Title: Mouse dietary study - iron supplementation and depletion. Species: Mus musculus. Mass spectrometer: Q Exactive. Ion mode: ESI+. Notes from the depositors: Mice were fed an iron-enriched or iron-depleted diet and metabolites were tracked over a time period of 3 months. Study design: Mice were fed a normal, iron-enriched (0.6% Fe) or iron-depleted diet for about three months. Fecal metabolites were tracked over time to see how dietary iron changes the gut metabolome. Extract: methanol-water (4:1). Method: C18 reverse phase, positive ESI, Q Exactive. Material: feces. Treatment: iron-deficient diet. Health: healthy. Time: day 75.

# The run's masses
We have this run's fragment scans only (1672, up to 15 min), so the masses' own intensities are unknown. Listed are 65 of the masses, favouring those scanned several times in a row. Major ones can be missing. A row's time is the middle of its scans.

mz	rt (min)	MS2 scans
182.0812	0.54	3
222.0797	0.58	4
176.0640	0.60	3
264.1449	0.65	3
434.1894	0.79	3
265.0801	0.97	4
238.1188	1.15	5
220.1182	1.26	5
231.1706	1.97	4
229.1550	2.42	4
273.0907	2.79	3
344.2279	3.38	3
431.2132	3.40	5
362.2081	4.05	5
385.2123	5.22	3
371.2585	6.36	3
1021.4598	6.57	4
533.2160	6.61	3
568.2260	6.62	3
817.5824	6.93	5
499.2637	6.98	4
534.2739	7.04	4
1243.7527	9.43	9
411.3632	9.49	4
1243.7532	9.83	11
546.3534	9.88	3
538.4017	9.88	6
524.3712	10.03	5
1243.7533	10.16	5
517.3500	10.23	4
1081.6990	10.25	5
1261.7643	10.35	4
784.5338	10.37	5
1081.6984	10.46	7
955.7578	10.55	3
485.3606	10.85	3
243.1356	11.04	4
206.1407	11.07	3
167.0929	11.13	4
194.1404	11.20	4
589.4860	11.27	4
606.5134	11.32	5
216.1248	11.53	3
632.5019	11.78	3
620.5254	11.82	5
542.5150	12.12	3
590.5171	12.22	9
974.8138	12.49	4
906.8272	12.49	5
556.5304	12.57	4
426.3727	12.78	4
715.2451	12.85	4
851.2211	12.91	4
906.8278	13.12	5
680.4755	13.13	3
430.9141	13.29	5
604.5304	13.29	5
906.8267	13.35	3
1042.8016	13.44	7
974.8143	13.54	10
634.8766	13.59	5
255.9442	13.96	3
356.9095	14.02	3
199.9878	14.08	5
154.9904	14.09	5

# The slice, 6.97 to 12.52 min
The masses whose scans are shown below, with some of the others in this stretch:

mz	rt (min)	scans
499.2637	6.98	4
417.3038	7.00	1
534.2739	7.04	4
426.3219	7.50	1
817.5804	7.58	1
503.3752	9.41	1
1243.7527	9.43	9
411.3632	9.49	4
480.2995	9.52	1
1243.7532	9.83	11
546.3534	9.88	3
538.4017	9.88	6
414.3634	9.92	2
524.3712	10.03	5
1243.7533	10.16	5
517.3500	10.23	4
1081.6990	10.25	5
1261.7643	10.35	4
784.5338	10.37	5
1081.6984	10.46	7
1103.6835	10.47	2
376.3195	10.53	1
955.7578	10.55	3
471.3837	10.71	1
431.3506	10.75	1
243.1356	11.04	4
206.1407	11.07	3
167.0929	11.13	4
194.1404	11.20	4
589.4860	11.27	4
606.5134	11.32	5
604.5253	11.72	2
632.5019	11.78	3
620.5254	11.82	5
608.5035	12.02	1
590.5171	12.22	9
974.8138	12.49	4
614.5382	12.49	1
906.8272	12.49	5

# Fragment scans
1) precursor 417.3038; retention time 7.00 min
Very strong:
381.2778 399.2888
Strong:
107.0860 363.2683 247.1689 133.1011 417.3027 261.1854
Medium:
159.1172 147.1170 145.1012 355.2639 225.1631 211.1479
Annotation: Small ions: 159.1172 C12H15+, 147.1170 C11H15+, 145.1012 C11H13+, 133.1011 C10H13+, 107.0860 C8H11+.

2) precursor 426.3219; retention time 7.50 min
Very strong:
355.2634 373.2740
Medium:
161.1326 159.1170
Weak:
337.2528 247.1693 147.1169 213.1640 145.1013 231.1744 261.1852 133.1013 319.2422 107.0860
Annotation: Assigned product ions: 373.2740 C24H37O3+, 355.2634 C24H35O2+, 161.1326 C12H17+, 159.1170 C12H15+. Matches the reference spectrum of cholic acid. Formula C24H40O5, ion [M+NH4]+, structure CC(CCC(=O)O)C1CCC2C3C(O)CC4CC(O)CCC4(C)C3CC(O)C12C. A positional isomer or stereoisomer could give the same spectrum.

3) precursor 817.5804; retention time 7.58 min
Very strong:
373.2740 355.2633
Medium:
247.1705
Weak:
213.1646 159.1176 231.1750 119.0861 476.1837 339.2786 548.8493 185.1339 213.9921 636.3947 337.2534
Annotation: Comes out with scan 2, and the two masses fit one molecule, C24H40O5, as [M+NH4]+ there and [2M+H]+ here. The ion is then C48H81O10+.

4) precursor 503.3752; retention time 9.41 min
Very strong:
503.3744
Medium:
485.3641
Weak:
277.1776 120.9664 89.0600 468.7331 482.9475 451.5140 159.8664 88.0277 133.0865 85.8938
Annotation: Small ions: 133.0865 C6H13O3+, 89.0600 C4H9O2+.

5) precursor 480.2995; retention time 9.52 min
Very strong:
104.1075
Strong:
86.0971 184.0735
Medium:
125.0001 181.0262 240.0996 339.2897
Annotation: Small ions: 104.1075 C5H14NO+, 86.0971 C5H12N+. Tentative formulas, best first: C23H48NO5P2+ 0.09.

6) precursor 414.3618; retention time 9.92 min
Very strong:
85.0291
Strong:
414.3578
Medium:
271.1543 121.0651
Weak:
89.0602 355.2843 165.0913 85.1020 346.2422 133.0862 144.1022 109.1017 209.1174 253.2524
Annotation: Small ions: 133.0862 C6H13O3+, 121.0651 C8H9O+, 89.0602 C4H9O2+, 85.1020 C6H13+, 85.0291 C4H5O2+.

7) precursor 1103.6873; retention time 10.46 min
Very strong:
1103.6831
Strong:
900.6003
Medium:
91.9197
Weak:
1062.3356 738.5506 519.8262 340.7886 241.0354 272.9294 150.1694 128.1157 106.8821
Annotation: Ion formula C54H100N2NaO19+; adduct and structure open. This ion alone may not settle the call.

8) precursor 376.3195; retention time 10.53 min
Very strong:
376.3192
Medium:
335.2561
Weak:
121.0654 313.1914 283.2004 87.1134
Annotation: Best ion formula, uncertain: C22H43NNaO2+. This ion alone may not settle the call.

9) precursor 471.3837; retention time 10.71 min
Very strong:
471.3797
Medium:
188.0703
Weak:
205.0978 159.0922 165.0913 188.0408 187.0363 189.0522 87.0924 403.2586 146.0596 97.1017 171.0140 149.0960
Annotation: Small ions: 159.0922 C10H11N2+, 97.1017 C7H13+, 87.0924 C4H11N2+.

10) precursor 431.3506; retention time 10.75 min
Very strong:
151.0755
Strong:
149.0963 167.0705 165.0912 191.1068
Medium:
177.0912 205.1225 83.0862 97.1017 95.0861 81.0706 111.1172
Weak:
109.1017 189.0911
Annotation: Best ion formula, uncertain: C28H47O3+. A better scan would help confirm this. (p = 0.70).
Structure candidates for C28H46O3 [M+H]+, most likely first:
- CC(=CCC1=C(O)C(C)=C(C)C(=O)C1=O)CCCC(C)CCCC(C)CCCC(C)C: 9%
- CC1=C(C)C2=C(CCC(C)(CCCC(C)CCCC(C)CCCC(C)C)O2)C(=O)C1=O: 8%
- not listed: 83%

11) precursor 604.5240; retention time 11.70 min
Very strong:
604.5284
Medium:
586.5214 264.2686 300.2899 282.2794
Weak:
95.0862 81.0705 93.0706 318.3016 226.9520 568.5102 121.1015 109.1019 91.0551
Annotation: Small ions: 121.1015 C9H13+, 109.1019 C8H13+, 95.0862 C7H11+, 93.0706 C7H9+, 81.0705 C6H9+.

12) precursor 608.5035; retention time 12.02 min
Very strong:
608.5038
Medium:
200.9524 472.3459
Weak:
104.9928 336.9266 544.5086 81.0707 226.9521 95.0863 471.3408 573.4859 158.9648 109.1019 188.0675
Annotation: Likely inorganic or metal-containing ion. A better scan would help confirm this. (p = 0.78)

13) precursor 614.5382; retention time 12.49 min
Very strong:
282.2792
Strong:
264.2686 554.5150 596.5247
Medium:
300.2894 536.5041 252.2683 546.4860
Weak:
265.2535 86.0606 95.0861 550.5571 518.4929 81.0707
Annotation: Tentative formulas, best first: C36H72NO6+ 0.86. Top candidate: [M+H]+ of C36H71NO6. Assuming C36H72NO6+: assigned product ions: 596.5247 C36H70NO5+, 554.5150 C34H68NO4+, 536.5041 C34H66NO3+, 300.2894 C18H38NO2+, 282.2792 C18H36NO+, 264.2686 C18H34N+.

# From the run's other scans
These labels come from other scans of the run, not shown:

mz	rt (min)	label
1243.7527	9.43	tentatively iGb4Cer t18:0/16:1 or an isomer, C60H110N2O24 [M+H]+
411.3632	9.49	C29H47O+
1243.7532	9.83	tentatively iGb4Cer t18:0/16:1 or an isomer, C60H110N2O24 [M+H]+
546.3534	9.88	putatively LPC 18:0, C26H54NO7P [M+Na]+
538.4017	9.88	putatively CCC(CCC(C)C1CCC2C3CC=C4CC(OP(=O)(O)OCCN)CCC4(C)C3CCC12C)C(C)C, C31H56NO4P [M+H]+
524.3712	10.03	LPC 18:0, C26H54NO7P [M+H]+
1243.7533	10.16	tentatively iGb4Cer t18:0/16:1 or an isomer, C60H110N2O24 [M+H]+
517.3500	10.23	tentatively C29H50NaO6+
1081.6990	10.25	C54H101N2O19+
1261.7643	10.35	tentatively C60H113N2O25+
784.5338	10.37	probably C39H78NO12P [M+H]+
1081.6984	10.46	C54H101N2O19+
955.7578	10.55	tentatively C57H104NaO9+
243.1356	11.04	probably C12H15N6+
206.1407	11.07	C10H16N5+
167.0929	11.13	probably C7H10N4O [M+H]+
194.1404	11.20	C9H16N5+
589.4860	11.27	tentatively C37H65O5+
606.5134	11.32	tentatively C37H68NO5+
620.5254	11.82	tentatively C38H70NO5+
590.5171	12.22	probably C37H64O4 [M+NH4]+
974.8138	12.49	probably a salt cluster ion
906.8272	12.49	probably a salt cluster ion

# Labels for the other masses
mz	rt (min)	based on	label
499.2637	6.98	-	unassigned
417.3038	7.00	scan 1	unassigned
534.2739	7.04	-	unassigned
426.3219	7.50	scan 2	putatively cholic acid, C24H40O5 [M+NH4]+
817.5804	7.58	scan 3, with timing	probably [2M+H]+ of the molecule that gives 426.3219 (putatively cholic acid)
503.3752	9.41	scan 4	unassigned
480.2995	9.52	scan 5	unassigned
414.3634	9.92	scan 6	unassigned
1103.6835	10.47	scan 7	probably C54H100N2NaO19+
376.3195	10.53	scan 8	tentatively C22H43NNaO2+
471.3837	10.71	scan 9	unassigned
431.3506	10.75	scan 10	tentatively C28H47O3+
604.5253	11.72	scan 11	unassigned
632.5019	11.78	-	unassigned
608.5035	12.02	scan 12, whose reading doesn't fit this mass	unassigned
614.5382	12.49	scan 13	unassigned

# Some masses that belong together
- At 7.50 min, 2 masses probably come from one molecule, putatively cholic acid (C24H40O5): 426.3219 [M+NH4]+ and 817.5804 [2M+H]+.